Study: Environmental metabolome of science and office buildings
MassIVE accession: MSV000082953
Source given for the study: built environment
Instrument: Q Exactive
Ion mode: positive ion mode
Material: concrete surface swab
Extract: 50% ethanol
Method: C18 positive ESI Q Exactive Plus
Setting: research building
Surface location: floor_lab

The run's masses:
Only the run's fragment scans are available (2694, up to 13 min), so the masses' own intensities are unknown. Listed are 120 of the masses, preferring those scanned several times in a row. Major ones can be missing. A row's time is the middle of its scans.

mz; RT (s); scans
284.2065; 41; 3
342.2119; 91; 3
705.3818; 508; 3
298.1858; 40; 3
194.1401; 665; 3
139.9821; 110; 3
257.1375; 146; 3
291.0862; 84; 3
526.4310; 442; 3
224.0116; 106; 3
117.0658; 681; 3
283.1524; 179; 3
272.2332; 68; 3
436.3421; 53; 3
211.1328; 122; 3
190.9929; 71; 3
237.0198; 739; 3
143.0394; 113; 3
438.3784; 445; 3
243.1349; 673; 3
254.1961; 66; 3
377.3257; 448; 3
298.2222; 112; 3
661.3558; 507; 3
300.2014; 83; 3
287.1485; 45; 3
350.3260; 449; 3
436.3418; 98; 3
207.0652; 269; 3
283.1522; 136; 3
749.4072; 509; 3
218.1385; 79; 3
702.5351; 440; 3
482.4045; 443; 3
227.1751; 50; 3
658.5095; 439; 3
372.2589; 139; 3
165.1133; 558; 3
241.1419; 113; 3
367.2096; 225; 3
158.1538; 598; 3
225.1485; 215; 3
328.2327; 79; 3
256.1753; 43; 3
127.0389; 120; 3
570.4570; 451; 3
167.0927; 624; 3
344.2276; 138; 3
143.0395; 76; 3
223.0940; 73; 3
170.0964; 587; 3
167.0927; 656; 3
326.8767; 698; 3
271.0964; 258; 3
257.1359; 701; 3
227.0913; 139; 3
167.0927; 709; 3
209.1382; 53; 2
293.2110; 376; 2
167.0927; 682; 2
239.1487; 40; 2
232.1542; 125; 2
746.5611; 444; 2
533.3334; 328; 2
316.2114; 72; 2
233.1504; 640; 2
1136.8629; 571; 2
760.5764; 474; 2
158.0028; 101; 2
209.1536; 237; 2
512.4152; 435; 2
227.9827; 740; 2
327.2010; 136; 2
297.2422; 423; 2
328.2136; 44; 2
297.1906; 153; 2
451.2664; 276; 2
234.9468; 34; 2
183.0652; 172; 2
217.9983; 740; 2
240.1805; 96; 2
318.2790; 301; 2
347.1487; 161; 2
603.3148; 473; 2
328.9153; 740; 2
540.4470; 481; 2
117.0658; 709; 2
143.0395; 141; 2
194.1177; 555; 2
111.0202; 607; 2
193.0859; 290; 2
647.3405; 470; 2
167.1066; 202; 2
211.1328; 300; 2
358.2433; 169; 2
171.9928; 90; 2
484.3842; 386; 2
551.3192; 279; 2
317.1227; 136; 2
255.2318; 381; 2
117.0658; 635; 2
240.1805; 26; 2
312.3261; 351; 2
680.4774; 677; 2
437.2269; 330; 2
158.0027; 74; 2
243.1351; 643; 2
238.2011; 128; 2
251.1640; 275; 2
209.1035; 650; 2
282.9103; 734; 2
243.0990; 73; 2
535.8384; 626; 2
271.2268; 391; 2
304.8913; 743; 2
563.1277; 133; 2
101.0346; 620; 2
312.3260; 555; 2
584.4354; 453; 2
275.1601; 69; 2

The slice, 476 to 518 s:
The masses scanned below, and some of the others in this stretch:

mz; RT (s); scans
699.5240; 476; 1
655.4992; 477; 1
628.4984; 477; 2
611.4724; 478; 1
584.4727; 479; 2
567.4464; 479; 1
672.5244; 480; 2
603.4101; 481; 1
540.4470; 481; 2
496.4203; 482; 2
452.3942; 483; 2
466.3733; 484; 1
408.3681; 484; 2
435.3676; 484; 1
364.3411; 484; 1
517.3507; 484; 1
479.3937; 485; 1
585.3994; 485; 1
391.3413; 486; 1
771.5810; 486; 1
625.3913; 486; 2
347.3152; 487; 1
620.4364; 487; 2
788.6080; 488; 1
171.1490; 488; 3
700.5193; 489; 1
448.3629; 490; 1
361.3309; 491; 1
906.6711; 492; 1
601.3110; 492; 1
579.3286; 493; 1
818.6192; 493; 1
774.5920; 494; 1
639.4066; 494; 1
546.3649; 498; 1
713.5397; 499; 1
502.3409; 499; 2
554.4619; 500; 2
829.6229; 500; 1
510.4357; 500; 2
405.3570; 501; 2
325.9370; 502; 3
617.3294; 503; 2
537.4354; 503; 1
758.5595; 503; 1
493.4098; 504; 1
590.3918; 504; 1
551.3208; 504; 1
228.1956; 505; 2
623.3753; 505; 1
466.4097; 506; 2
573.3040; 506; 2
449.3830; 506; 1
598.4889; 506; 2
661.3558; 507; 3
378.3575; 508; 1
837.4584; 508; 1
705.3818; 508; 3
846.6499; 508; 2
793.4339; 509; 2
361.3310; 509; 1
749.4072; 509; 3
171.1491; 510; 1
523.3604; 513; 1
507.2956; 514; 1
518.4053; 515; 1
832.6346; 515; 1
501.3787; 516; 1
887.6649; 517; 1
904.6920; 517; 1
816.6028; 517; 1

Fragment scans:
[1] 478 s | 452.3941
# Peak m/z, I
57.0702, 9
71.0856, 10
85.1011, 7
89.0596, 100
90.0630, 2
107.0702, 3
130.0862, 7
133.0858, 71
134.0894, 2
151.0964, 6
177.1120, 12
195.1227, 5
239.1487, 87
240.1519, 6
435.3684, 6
[M+NH4]+ of C24H50O6; probably CCCCCCCCCCCCCCOCCOCCOCCOCCOCCO or a near isomer. Likely class: Organooxygen compounds.
Fragment ions: m/z 435.3684 C24H51O6+; m/z 239.1487 C10H23O6+; m/z 195.1227 C8H19O5+; m/z 151.0964 C6H15O4+; m/z 85.1011 C6H13+; m/z 71.0856 C5H11+; m/z 57.0702 C4H9+

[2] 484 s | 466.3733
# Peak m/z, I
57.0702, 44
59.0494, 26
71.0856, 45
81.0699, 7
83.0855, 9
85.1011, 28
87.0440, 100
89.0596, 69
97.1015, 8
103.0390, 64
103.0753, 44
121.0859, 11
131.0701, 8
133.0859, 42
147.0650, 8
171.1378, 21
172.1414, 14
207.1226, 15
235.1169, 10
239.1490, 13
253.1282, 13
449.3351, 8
Best ion formula, uncertain: C24H52NO7+.
Chance of each structure for C24H48O7 [M+NH4]+: CCCCCCCCCCCCCCOCCOCCOCCOCCOCC(=O)O (26%); CCCCCCCCCCCCOCCOCCOCCOCCOCCOC(C)=O (5%); other (69%)
Fragment ions: m/z 253.1282 C10H21O7+; m/z 239.1490 C10H23O6+; m/z 235.1169 C10H19O6+; m/z 207.1226 C9H19O5+; m/z 171.1378 C10H19O2+; m/z 147.0650 C6H11O4+; m/z 131.0701 C6H11O3+; m/z 121.0859 C5H13O3+; m/z 103.0753 C5H11O2+; m/z 103.0390 C4H7O3+; m/z 97.1015 C7H13+; m/z 87.0440 C4H7O2+; m/z 85.1011 C6H13+; m/z 83.0855 C6H11+; m/z 81.0699 C6H9+; m/z 71.0856 C5H11+; m/z 59.0494 C3H7O+; m/z 57.0702 C4H9+

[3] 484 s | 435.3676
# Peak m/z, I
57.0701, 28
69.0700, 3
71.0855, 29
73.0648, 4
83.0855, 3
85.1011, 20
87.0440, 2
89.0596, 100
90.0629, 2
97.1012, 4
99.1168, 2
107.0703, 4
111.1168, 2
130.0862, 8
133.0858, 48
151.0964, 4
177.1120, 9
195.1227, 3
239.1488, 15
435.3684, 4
Comes out with scan 1, and together they fit one molecule, C24H50O6, as [M+NH4]+ there and [M+H]+ here. Tentatively CCCCCCCCCCCCCCOCCOCCOCCOCCOCCO or a related isomer (C24H50O6, [M+H]+). Likely class: Organooxygen compounds.
Fragment ions: m/z 435.3684 precursor; m/z 239.1488 C10H23O6+; m/z 85.1011 C6H13+; m/z 73.0648 C4H9O+; m/z 71.0855 C5H11+; m/z 57.0701 C4H9+

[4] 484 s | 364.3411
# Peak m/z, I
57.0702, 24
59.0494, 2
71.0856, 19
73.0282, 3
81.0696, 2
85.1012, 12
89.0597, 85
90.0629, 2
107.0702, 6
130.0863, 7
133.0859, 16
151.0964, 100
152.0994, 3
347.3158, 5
Tentatively 2-[2-(2-tetradecoxyethoxy)ethoxy]ethanol, CCCCCCCCCCCCCCOCCOCCOCCO or a related isomer (C20H42O4, [M+NH4]+). Likely class: Organooxygen compounds.
Fragment ions: m/z 347.3158 C20H43O4+; m/z 151.0964 C6H15O4+; m/z 107.0702 C4H11O3+; m/z 85.1012 C6H13+; m/z 71.0856 C5H11+; m/z 57.0702 C4H9+

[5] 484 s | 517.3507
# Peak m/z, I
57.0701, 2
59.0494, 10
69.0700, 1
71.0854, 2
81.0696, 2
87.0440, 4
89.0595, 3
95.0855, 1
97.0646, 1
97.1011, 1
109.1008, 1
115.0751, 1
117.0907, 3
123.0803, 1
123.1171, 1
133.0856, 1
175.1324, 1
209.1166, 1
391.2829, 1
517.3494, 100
Best ion formula, uncertain: C26H54KO7+. This ion alone may not settle the call.
Fragment ions: m/z 517.3494 precursor; m/z 209.1166 C12H17O3+; m/z 175.1324 C9H19O3+; m/z 123.1171 C9H15+; m/z 123.0803 C8H11O+; m/z 117.0907 C6H13O2+; m/z 115.0751 C6H11O2+; m/z 109.1008 C8H13+; m/z 97.1011 C7H13+; m/z 97.0646 C6H9O+; m/z 95.0855 C7H11+; m/z 87.0440 C4H7O2+; m/z 81.0696 C6H9+; m/z 71.0854 C5H11+; m/z 69.0700 C5H9+; m/z 59.0494 C3H7O+; m/z 57.0701 C4H9+

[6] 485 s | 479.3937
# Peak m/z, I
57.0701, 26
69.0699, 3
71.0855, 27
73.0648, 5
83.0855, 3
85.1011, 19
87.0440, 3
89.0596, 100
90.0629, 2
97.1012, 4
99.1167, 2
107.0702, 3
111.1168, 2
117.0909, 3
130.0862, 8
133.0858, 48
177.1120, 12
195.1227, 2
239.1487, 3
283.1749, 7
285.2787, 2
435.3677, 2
Tentatively 3,6,9,12,15,18-Hexaoxadotriacontan-1-ol, CCCCCCCCCCCCCCOCCOCCOCCOCCOCCOCCO or a related isomer (C26H54O7, [M+H]+). Likely class: Organooxygen compounds.
Fragment ions: m/z 283.1749 C12H27O7+; m/z 85.1011 C6H13+; m/z 73.0648 C4H9O+; m/z 71.0855 C5H11+; m/z 57.0701 C4H9+

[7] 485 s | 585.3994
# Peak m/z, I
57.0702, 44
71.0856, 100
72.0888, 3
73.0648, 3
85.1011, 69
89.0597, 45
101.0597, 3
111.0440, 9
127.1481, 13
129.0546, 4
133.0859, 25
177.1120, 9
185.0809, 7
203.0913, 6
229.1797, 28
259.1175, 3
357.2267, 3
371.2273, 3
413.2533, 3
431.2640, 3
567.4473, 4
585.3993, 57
Tentative formulas, best first: C32H57O9+, score 0.81. Top candidate: [M+H]+ of C32H56O9. If C32H57O9+: fragments: 229.1797 C13H25O3+, 203.0913 C9H15O5+, 185.0809 C9H13O4+, 129.0546 C6H9O3+, 127.1481 C9H19+, 111.0440 C6H7O2+, 85.1011 C6H13+, 71.0856 C5H11+, 57.0702 C4H9+. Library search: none.

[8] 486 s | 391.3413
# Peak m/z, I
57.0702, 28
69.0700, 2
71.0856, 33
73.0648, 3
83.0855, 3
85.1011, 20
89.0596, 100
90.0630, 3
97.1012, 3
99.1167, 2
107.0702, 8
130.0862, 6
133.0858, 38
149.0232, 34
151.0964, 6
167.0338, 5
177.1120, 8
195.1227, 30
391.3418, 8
Tentatively 2-[2-[2-(2-tetradecoxyethoxy)ethoxy]ethoxy]ethanol, CCCCCCCCCCCCCCOCCOCCOCCOCCO or a related isomer (C22H46O5, [M+H]+). Likely class: Organooxygen compounds.
Fragment ions: m/z 391.3418 precursor; m/z 195.1227 C8H19O5+; m/z 151.0964 C6H15O4+; m/z 107.0702 C4H11O3+; m/z 85.1011 C6H13+; m/z 71.0856 C5H11+; m/z 57.0702 C4H9+

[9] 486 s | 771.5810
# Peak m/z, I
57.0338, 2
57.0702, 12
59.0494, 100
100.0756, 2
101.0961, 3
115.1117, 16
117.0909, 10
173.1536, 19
Small ions: 173.1536 C10H21O2+, 117.0909 C6H13O2+, 115.1117 C7H15O+, 59.0494 C3H7O+, 57.0702 C4H9+. No confident formula. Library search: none.

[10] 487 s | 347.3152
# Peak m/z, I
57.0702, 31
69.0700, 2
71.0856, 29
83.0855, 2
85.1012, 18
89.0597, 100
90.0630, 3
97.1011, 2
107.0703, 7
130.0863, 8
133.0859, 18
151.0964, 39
Appears at about the same time as scan 4, and together they fit one molecule, C20H42O4, as [M+NH4]+ there and [M+H]+ here. [M+H]+ of C20H42O4; probably 2-[2-(2-tetradecoxyethoxy)ethoxy]ethanol, CCCCCCCCCCCCCCOCCOCCOCCO or a near isomer. Likely class: Organooxygen compounds.
Fragment ions: m/z 151.0964 C6H15O4+; m/z 107.0703 C4H11O3+; m/z 85.1012 C6H13+; m/z 71.0856 C5H11+; m/z 57.0702 C4H9+

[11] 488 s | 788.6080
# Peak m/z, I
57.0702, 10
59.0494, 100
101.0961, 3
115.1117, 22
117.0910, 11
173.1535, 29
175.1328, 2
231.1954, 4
Ion C40H86NO13+, likely [M+NH4]+ of C40H82O13; structure open. Likely class: Organooxygen compounds.
Chance of each structure for C40H82O13 [M+NH4]+: CCCCOCC(C)OCC(C)OCC(C)OCC(C)OCC(C)OCC(C)OCC(C)OCC(C)OCC(C)OCC(C)OCC(C)OCC(C)O (40%); CCCCOC(C)COC(C)COC(C)COC(C)COC(C)COC(C)COC(C)COC(C)COC(C)COC(C)COC(C)COC(C)CO (26%); other (34%)
Fragment ions: m/z 173.1535 C10H21O2+; m/z 117.0910 C6H13O2+; m/z 115.1117 C7H15O+; m/z 59.0494 C3H7O+; m/z 57.0702 C4H9+

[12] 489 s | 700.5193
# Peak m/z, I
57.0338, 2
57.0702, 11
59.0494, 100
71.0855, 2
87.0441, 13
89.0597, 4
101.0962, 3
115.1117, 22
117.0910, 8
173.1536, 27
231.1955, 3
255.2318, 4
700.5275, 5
Tentatively CCCCCCCCCCCCCC(=O)OCCOCCOCCOCCOCCOCCOCCOCCOCCOCCOC or a related isomer (C35H70O12, [M+NH4]+). This scan alone may not settle the call.
Fragment ions: m/z 700.5275 precursor; m/z 255.2318 C16H31O2+; m/z 173.1536 C10H21O2+; m/z 117.0910 C6H13O2+; m/z 115.1117 C7H15O+; m/z 87.0441 C4H7O2+; m/z 59.0494 C3H7O+; m/z 57.0702 C4H9+

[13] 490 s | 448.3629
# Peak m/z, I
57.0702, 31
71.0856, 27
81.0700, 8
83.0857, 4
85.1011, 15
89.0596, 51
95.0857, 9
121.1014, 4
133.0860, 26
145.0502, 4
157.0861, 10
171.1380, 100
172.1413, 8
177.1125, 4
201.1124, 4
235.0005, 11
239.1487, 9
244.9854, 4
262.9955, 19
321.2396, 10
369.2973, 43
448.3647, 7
Small ions: 171.1380 C10H19O2+, 157.0861 C8H13O3+, 133.0860 C6H13O3+, 95.0857 C7H11+, 89.0596 C4H9O2+, 85.1011 C6H13+, 81.0700 C6H9+, 71.0856 C5H11+, 57.0702 C4H9+. Commonly read as 133.0860 (polyethylene glycol unit), 89.0596 (polyethylene glycol unit), though other structures fit. No confident formula. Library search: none.

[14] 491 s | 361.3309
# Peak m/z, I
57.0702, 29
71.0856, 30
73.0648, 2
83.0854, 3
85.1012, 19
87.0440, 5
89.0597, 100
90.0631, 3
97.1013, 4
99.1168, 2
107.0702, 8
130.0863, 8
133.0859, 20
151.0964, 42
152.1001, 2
Tentatively 2-[2-(2-pentadecoxyethoxy)ethoxy]ethanol, CCCCCCCCCCCCCCCOCCOCCOCCO or a related isomer (C21H44O4, [M+H]+). Likely class: Organooxygen compounds.
Fragment ions: m/z 151.0964 C6H15O4+; m/z 107.0702 C4H11O3+; m/z 87.0440 C4H7O2+; m/z 85.1012 C6H13+; m/z 71.0856 C5H11+; m/z 57.0702 C4H9+

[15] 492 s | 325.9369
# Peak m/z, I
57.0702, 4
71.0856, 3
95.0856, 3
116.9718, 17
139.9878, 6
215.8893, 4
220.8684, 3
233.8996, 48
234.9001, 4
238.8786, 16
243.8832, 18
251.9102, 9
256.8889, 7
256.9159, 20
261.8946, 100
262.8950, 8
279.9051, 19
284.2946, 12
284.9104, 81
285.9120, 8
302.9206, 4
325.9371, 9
Likely inorganic or metal-containing ion.

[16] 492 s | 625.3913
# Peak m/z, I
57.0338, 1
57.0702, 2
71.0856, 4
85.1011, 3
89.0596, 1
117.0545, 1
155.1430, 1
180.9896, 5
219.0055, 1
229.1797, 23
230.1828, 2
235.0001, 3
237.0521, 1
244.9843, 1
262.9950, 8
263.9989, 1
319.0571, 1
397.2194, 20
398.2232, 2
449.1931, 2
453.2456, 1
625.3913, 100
Ion C32H58NaO10+, likely [M+Na]+ of C32H58O10; structure open. This ion alone may not settle the call.
Fragment ions: m/z 625.3913 precursor; m/z 453.2456 C22H38NaO8+; m/z 397.2194 C19H34NaO7+; m/z 229.1797 C13H25O3+; m/z 155.1430 C10H19O+; m/z 89.0596 C4H9O2+; m/z 85.1011 C6H13+; m/z 71.0856 C5H11+; m/z 57.0702 C4H9+; m/z 57.0338 C3H5O+

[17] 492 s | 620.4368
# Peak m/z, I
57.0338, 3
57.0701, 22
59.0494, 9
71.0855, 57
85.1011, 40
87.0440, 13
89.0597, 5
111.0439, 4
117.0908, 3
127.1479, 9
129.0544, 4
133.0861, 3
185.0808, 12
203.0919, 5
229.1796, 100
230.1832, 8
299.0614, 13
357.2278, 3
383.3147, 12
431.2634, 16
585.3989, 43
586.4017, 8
Appears at about the same time as scan 16, and together they fit one molecule, C32H58O10, as [M+Na]+ there and [M+NH4]+ here. The ion is then C32H62NO10+.
Fragment ions: m/z 585.3989 C32H57O9+; m/z 431.2634 C22H39O8+; m/z 383.3147 C23H43O4+; m/z 229.1796 C13H25O3+; m/z 203.0919 C9H15O5+; m/z 185.0808 C9H13O4+; m/z 127.1479 C9H19+; m/z 111.0439 C6H7O2+; m/z 89.0597 C4H9O2+; m/z 87.0440 C4H7O2+; m/z 85.1011 C6H13+; m/z 71.0855 C5H11+; m/z 59.0494 C3H7O+; m/z 57.0701 C4H9+

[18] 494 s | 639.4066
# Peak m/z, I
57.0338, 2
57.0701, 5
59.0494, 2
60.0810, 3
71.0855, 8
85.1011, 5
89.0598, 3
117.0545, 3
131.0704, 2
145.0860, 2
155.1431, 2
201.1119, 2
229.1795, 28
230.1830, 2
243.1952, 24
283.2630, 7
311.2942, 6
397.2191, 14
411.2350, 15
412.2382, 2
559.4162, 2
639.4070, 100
Small ions: 155.1431 C10H19O+, 145.0860 C7H13O3+, 131.0704 C6H11O3+, 117.0545 C5H9O3+, 89.0598 C4H9O2+, 85.1011 C6H13+, 71.0855 C5H11+, 60.0810 C3H10N+, 59.0494 C3H7O+, 57.0701 C4H9+, 57.0338 C3H5O+. No confident formula. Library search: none.

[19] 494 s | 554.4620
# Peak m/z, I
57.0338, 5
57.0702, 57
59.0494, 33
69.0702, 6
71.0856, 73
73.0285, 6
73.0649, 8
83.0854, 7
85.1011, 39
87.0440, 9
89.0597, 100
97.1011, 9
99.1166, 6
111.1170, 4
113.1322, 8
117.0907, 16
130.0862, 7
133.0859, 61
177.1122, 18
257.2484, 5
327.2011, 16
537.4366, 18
Composition C29H64NO8+; not identified further. Likely class: Organooxygen compounds.
Fragment ions: m/z 537.4366 C29H61O8+; m/z 327.2011 C14H31O8+; m/z 117.0907 C6H13O2+; m/z 113.1322 C8H17+; m/z 111.1170 C8H15+; m/z 99.1166 C7H15+; m/z 97.1011 C7H13+; m/z 87.0440 C4H7O2+; m/z 85.1011 C6H13+; m/z 83.0854 C6H11+; m/z 73.0649 C4H9O+; m/z 73.0285 C3H5O2+; m/z 71.0856 C5H11+; m/z 69.0702 C5H9+; m/z 59.0494 C3H7O+; m/z 57.0702 C4H9+; m/z 57.0338 C3H5O+

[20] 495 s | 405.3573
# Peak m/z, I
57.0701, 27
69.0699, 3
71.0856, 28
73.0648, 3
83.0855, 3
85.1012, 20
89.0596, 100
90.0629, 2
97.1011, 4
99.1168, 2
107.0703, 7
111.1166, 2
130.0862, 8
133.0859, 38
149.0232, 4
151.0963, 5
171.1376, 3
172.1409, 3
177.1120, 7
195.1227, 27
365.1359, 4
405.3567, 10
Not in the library, but it fragments like 3,6,9,12-Tetraoxatetracosan-1-ol (CCCCCCCCCCCCOCCOCCOCCOCCO) offset by +42.0470 = +C3H6. That gives C23H48O5 ([M+H]+). Most simply C3H6 more (longer chain), position undetermined. The link is tentative.
Fragment ions: m/z 405.3567 precursor; m/z 195.1227 C8H19O5+; m/z 151.0963 C6H15O4+; m/z 111.1166 C8H15+; m/z 107.0703 C4H11O3+; m/z 99.1168 C7H15+; m/z 97.1011 C7H13+; m/z 85.1012 C6H13+; m/z 83.0855 C6H11+; m/z 73.0648 C4H9O+; m/z 71.0856 C5H11+; m/z 69.0699 C5H9+; m/z 57.0701 C4H9+

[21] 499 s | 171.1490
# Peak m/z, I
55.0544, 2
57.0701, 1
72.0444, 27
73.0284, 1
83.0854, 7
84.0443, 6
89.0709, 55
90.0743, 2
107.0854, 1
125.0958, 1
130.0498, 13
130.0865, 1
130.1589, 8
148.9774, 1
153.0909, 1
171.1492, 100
Ion C9H19N2O+, likely [M+H]+ of C9H18N2O; structure open.
Chance of each structure for C9H18N2O [M+H]+: 3-Cyclohexyl-1,1-dimethylurea, CN(C)C(=O)NC1CCCCC1 (14%); other (86%)
Fragment ions: m/z 171.1492 precursor; m/z 89.0709 C3H9N2O+; m/z 84.0443 C4H6NO+; m/z 83.0854 C6H11+; m/z 72.0444 C3H6NO+

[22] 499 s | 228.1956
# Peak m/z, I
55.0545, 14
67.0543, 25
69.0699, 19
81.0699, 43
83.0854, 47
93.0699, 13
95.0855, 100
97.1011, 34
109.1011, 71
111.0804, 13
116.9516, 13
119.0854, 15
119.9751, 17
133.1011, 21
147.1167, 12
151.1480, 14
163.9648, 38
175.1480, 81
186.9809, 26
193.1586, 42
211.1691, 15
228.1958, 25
Composition C13H26NO2+; not identified further. Likely class: Fatty Acyls.
Fragment ions: m/z 228.1958 precursor; m/z 211.1691 C13H23O2+; m/z 193.1586 C13H21O+; m/z 175.1480 C13H19+; m/z 151.1480 C11H19+; m/z 147.1167 C11H15+; m/z 133.1011 C10H13+; m/z 119.0854 C9H11+; m/z 111.0804 C7H11O+; m/z 109.1011 C8H13+; m/z 97.1011 C7H13+; m/z 95.0855 C7H11+; m/z 93.0699 C7H9+; m/z 83.0854 C6H11+; m/z 81.0699 C6H9+; m/z 69.0699 C5H9+; m/z 67.0543 C5H7+; m/z 55.0545 C4H7+

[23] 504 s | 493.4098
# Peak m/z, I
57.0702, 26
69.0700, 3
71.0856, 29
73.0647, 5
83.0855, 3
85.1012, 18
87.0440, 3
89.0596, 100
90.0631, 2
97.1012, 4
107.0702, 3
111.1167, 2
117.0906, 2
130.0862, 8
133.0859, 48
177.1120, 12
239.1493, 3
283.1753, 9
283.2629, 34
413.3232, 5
Tentatively CCCCCCCCCCCCCCCOCCOCCOCCOCCOCCOCCO or a related isomer (C27H56O7, [M+H]+). Likely class: Organooxygen compounds.
Fragment ions: m/z 283.1753 C12H27O7+; m/z 85.1012 C6H13+; m/z 73.0647 C4H9O+; m/z 71.0856 C5H11+; m/z 57.0702 C4H9+

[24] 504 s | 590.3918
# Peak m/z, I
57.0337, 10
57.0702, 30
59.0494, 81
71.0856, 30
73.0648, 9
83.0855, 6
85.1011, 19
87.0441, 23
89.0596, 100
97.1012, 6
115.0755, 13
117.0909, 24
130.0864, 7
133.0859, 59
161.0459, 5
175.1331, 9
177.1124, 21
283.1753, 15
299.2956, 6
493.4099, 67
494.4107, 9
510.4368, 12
Small ions: 133.0859 C6H13O3+, 130.0864 C6H12NO2+, 117.0909 C6H13O2+, 115.0755 C6H11O2+, 97.1012 C7H13+, 89.0596 C4H9O2+, 87.0441 C4H7O2+, 85.1011 C6H13+, 83.0855 C6H11+, 73.0648 C4H9O+, 71.0856 C5H11+, 59.0494 C3H7O+, 57.0702 C4H9+, 57.0337 C3H5O+. Commonly read as 133.0859 (polyethylene glycol unit), 89.0596 (polyethylene glycol unit), though other structures fit. No confident formula. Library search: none.

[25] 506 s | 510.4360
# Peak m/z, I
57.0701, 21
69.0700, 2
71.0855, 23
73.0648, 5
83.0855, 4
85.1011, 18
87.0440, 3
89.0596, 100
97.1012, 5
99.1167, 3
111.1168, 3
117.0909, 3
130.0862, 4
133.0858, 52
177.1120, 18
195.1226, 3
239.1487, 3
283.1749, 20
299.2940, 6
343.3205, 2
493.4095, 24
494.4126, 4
Comes out with scan 23, and the two masses fit one molecule, C27H56O7, as [M+H]+ there and [M+NH4]+ here. So this ion is probably C27H60NO7+.
Chance of each structure for C27H56O7 [M+NH4]+: CCCCCCCCCCCCCCCOCCOCCOCCOCCOCCOCCO (50%); other (50%)
Fragment ions: m/z 493.4095 C27H57O7+; m/z 283.1749 C12H27O7+; m/z 97.1012 C7H13+; m/z 85.1011 C6H13+; m/z 73.0648 C4H9O+; m/z 71.0855 C5H11+; m/z 57.0701 C4H9+

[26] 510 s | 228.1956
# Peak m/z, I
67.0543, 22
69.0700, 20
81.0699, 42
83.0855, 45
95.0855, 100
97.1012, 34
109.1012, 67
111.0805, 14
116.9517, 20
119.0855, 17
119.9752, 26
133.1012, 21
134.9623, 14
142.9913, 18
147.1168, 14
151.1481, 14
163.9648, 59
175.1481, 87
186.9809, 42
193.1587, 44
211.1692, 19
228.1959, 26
Composition C13H26NO2+; not identified further.
Fragment ions: m/z 228.1959 precursor; m/z 211.1692 C13H23O2+; m/z 193.1587 C13H21O+; m/z 175.1481 C13H19+; m/z 151.1481 C11H19+; m/z 147.1168 C11H15+; m/z 133.1012 C10H13+; m/z 119.0855 C9H11+; m/z 111.0805 C7H11O+; m/z 109.1012 C8H13+; m/z 97.1012 C7H13+; m/z 95.0855 C7H11+; m/z 83.0855 C6H11+; m/z 81.0699 C6H9+; m/z 69.0700 C5H9+; m/z 67.0543 C5H7+

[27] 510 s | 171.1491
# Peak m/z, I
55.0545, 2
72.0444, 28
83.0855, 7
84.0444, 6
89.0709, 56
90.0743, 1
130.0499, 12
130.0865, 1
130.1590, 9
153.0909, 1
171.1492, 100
Ion C9H19N2O+, likely [M+H]+ of C9H18N2O; structure open.
Chance of each structure for C9H18N2O [M+H]+: 3-Cyclohexyl-1,1-dimethylurea, CN(C)C(=O)NC1CCCCC1 (14%); other (86%)
Fragment ions: m/z 171.1492 precursor; m/z 89.0709 C3H9N2O+; m/z 84.0444 C4H6NO+; m/z 83.0855 C6H11+; m/z 72.0444 C3H6NO+

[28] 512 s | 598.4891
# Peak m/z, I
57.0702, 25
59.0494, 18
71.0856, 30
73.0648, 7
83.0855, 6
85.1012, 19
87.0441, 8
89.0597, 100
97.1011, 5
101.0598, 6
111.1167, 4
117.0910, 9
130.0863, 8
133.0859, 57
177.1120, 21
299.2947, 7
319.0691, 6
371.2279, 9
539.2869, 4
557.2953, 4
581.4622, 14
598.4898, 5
Composition C31H68NO9+; not identified further. Likely class: Organooxygen compounds.
Fragment ions: m/z 598.4898 precursor; m/z 581.4622 C31H65O9+; m/z 371.2279 C16H35O9+; m/z 299.2947 C19H39O2+; m/z 117.0910 C6H13O2+; m/z 101.0598 C5H9O2+; m/z 97.1011 C7H13+; m/z 87.0441 C4H7O2+; m/z 85.1012 C6H13+; m/z 83.0855 C6H11+; m/z 73.0648 C4H9O+; m/z 71.0856 C5H11+; m/z 59.0494 C3H7O+; m/z 57.0702 C4H9+

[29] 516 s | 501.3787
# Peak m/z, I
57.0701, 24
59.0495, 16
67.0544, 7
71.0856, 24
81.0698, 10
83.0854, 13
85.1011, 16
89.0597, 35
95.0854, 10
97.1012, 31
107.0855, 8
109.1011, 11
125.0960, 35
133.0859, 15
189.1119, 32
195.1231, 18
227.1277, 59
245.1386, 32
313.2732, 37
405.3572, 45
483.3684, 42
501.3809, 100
Best ion formula, uncertain: C28H53O7+.
Fragment ions: m/z 501.3809 precursor; m/z 483.3684 C28H51O6+; m/z 405.3572 C23H49O5+; m/z 313.2732 C19H37O3+; m/z 245.1386 C12H21O5+; m/z 227.1277 C12H19O4+; m/z 195.1231 C8H19O5+; m/z 189.1119 C9H17O4+; m/z 125.0960 C8H13O+; m/z 109.1011 C8H13+; m/z 107.0855 C8H11+; m/z 97.1012 C7H13+; m/z 95.0854 C7H11+; m/z 85.1011 C6H13+; m/z 83.0854 C6H11+; m/z 81.0698 C6H9+; m/z 71.0856 C5H11+; m/z 67.0544 C5H7+; m/z 59.0495 C3H7O+; m/z 57.0701 C4H9+

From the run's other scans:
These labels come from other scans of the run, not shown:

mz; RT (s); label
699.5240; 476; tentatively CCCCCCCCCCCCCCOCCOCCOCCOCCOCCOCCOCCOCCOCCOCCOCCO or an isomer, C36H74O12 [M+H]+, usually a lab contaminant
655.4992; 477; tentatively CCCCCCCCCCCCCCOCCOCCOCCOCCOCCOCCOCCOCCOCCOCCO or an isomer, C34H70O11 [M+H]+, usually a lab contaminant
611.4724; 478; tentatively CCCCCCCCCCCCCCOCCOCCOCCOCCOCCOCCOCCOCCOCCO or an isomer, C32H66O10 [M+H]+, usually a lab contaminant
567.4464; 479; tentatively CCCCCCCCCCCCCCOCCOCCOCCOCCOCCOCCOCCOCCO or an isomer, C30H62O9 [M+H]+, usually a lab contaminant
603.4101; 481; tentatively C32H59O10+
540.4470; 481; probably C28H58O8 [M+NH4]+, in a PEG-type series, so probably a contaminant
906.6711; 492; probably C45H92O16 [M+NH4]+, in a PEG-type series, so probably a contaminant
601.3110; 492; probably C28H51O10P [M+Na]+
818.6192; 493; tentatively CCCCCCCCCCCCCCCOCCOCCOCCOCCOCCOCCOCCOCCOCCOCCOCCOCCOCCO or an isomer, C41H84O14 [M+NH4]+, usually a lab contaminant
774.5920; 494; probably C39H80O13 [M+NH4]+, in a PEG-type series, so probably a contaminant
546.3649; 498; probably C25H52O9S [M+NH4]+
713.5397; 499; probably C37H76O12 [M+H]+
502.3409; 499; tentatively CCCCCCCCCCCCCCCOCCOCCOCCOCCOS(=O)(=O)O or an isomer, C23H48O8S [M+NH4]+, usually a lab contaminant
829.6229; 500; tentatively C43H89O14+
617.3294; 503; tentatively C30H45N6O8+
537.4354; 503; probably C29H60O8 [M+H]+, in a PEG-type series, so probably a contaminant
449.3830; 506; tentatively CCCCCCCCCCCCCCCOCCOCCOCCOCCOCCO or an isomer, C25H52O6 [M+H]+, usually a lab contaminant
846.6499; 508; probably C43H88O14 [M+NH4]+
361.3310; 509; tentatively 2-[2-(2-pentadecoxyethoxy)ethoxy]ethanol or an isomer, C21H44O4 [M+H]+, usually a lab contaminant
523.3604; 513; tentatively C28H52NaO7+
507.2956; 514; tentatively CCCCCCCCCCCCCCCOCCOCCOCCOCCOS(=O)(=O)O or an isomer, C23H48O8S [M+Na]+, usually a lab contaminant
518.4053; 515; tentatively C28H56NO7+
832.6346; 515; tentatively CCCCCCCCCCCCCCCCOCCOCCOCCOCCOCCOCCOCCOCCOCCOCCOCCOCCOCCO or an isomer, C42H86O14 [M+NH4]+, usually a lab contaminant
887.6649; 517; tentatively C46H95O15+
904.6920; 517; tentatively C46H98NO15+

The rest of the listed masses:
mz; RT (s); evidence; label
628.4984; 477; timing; probably [M+NH4]+ of the molecule that gives 611.4724 (tentatively CCCCCCCCCCCCCCOCCOCCOCCOCCOCCOCCOCCOCCOCCO or an isomer), usually a lab contaminant
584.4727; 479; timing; probably [M+NH4]+ of the molecule that gives 567.4464 (tentatively CCCCCCCCCCCCCCOCCOCCOCCOCCOCCOCCOCCOCCO or an isomer), usually a lab contaminant
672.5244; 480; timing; probably [M+NH4]+ of the molecule that gives 655.4992 (C34H70O11), usually a lab contaminant
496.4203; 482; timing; probably [M+NH4]+ of the molecule that gives 479.3937 (tentatively 3,6,9,12,15,18-Hexaoxadotriacontan-1-ol or an isomer), usually a lab contaminant
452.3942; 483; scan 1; likely CCCCCCCCCCCCCCOCCOCCOCCOCCOCCO or an isomer, C24H50O6 [M+NH4]+, usually a lab contaminant
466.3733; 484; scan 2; tentatively C24H52NO7+
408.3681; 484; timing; probably [M+NH4]+ of the molecule that gives 391.3413 (C22H46O5), usually a lab contaminant
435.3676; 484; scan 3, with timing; probably [M+H]+ of the molecule that gives 452.3942 (likely CCCCCCCCCCCCCCOCCOCCOCCOCCOCCO or an isomer), usually a lab contaminant
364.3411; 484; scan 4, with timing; probably [M+NH4]+ of the molecule that gives 347.3152 (likely 2-[2-(2-tetradecoxyethoxy)ethoxy]ethanol or an isomer), usually a lab contaminant
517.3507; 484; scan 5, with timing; probably [M+K]+ of the molecule that gives 479.3937 (tentatively 3,6,9,12,15,18-Hexaoxadotriacontan-1-ol or an isomer), usually a lab contaminant
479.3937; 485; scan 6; tentatively 3,6,9,12,15,18-Hexaoxadotriacontan-1-ol or an isomer, C26H54O7 [M+H]+, usually a lab contaminant
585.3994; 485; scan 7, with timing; probably [M+H-H2O]+ of the molecule that gives 620.4364 (C32H58O10)
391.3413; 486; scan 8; tentatively 2-[2-[2-(2-tetradecoxyethoxy)ethoxy]ethoxy]ethanol or an isomer, C22H46O5 [M+H]+, usually a lab contaminant
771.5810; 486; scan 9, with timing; probably [M+H]+ of the molecule that gives 788.6080 (C40H82O13)
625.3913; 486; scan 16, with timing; probably [M+Na]+ of the molecule that gives 620.4364 (C32H58O10)
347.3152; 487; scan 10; likely 2-[2-(2-tetradecoxyethoxy)ethoxy]ethanol or an isomer, C20H42O4 [M+H]+, usually a lab contaminant
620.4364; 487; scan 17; probably C32H58O10 [M+NH4]+
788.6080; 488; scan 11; probably C40H82O13 [M+NH4]+
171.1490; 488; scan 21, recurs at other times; probably C9H18N2O [M+H]+ (perhaps background, or a peak's tail)
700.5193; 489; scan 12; tentatively CCCCCCCCCCCCCC(=O)OCCOCCOCCOCCOCCOCCOCCOCCOCCOCCOC or an isomer, C35H70O12 [M+NH4]+, usually a lab contaminant
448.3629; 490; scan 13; unassigned
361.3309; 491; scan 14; tentatively 2-[2-(2-pentadecoxyethoxy)ethoxy]ethanol or an isomer, C21H44O4 [M+H]+, usually a lab contaminant
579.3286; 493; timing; probably [M+H]+ of the molecule that gives 601.3110 (C28H51O10P)
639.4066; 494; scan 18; unassigned
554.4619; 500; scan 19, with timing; probably [M+NH4]+ of the molecule that gives 537.4354 (C29H60O8), in a PEG-type series, so probably a contaminant
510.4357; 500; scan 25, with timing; probably [M+NH4]+ of the molecule that gives 493.4098 (tentatively CCCCCCCCCCCCCCCOCCOCCOCCOCCOCCOCCO or an isomer), usually a lab contaminant
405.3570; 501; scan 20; probably C23H48O5 [M+H]+, in a PEG-type series, so probably a contaminant
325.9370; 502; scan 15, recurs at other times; probably an inorganic or metal-containing ion (perhaps background, or a peak's tail)
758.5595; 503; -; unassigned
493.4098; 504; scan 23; tentatively CCCCCCCCCCCCCCCOCCOCCOCCOCCOCCOCCO or an isomer, C27H56O7 [M+H]+, usually a lab contaminant
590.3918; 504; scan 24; unassigned
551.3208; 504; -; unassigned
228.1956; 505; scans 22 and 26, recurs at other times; C13H26NO2+ (perhaps background, or a peak's tail)
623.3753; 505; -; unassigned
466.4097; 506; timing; probably [M+NH4]+ of the molecule that gives 449.3830 (tentatively CCCCCCCCCCCCCCCOCCOCCOCCOCCOCCO or an isomer), usually a lab contaminant
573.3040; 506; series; probably an ethoxylated polymer, in a series with steps of C2H4O
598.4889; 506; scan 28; C31H68NO9+, in a PEG-type series, so probably a contaminant
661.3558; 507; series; probably an ethoxylated polymer, in a series with steps of C2H4O
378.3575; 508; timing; probably [M+NH4]+ of the molecule that gives 361.3310 (tentatively 2-[2-(2-pentadecoxyethoxy)ethoxy]ethanol or an isomer), usually a lab contaminant
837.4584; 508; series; probably an ethoxylated polymer, in a series with steps of C2H4O
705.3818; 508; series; probably an ethoxylated polymer, in a series with steps of C2H4O
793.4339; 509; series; probably an ethoxylated polymer, in a series with steps of C2H4O
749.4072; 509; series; probably an ethoxylated polymer, in a series with steps of C2H4O
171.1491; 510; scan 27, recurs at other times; probably C9H18N2O [M+H]+ (perhaps background, or a peak's tail)
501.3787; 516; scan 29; tentatively C28H53O7+
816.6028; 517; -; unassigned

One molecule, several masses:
- At 477 s, 2 masses probably come from one molecule, tentatively CCCCCCCCCCCCCCOCCOCCOCCOCCOCCOCCOCCOCCOCCOCCO or an isomer (C34H70O11), usually a lab contaminant: 655.4992 [M+H]+ and 672.5244 [M+NH4]+.
- At 478 s, 2 masses probably come from one molecule, tentatively CCCCCCCCCCCCCCOCCOCCOCCOCCOCCOCCOCCOCCOCCO or an isomer (C32H66O10), usually a lab contaminant: 611.4724 [M+H]+ and 628.4984 [M+NH4]+.
- At 479 s, 2 masses probably come from one molecule, tentatively CCCCCCCCCCCCCCOCCOCCOCCOCCOCCOCCOCCOCCO or an isomer (C30H62O9), usually a lab contaminant: 567.4464 [M+H]+ and 584.4727 [M+NH4]+.
- At 483 s, 2 masses probably come from one molecule, likely CCCCCCCCCCCCCCOCCOCCOCCOCCOCCO or an isomer (C24H50O6), usually a lab contaminant: 452.3942 [M+NH4]+ and 435.3676 [M+H]+.
- At 485 s, 3 masses probably come from one molecule, tentatively 3,6,9,12,15,18-Hexaoxadotriacontan-1-ol or an isomer (C26H54O7), usually a lab contaminant: 479.3937 [M+H]+, 496.4203 [M+NH4]+ and 517.3507 [M+K]+.
- At 486 s, 2 masses probably come from one molecule, tentatively 2-[2-[2-(2-tetradecoxyethoxy)ethoxy]ethoxy]ethanol or an isomer (C22H46O5), usually a lab contaminant: 391.3413 [M+H]+ and 408.3681 [M+NH4]+.
- At 487 s, 2 masses probably come from one molecule, likely 2-[2-(2-tetradecoxyethoxy)ethoxy]ethanol or an isomer (C20H42O4), usually a lab contaminant: 347.3152 [M+H]+ and 364.3411 [M+NH4]+.
- At 487 s, 3 masses probably come from one molecule, C32H58O10: 620.4364 [M+NH4]+, 625.3913 [M+Na]+ and 585.3994 [M+H-H2O]+.
- At 488 s, 2 masses probably come from one molecule, C40H82O13: 788.6080 [M+NH4]+ and 771.5810 [M+H]+.
- At 492 s, 2 masses probably come from one molecule, C28H51O10P: 601.3110 [M+Na]+ and 579.3286 [M+H]+.
- At 503 s, 2 masses probably come from one molecule, C29H60O8, in a PEG-type series, so probably a contaminant: 537.4354 [M+H]+ and 554.4619 [M+NH4]+.
- At 504 s, 2 masses probably come from one molecule, tentatively CCCCCCCCCCCCCCCOCCOCCOCCOCCOCCOCCO or an isomer (C27H56O7), usually a lab contaminant: 493.4098 [M+H]+ and 510.4357 [M+NH4]+.
- At 506 s, 2 masses probably come from one molecule, tentatively CCCCCCCCCCCCCCCOCCOCCOCCOCCOCCO or an isomer (C25H52O6), usually a lab contaminant: 449.3830 [M+H]+ and 466.4097 [M+NH4]+.
- At 509 s, 2 masses probably come from one molecule, tentatively 2-[2-(2-pentadecoxyethoxy)ethoxy]ethanol or an isomer (C21H44O4), usually a lab contaminant: 361.3310 [M+H]+ and 378.3575 [M+NH4]+.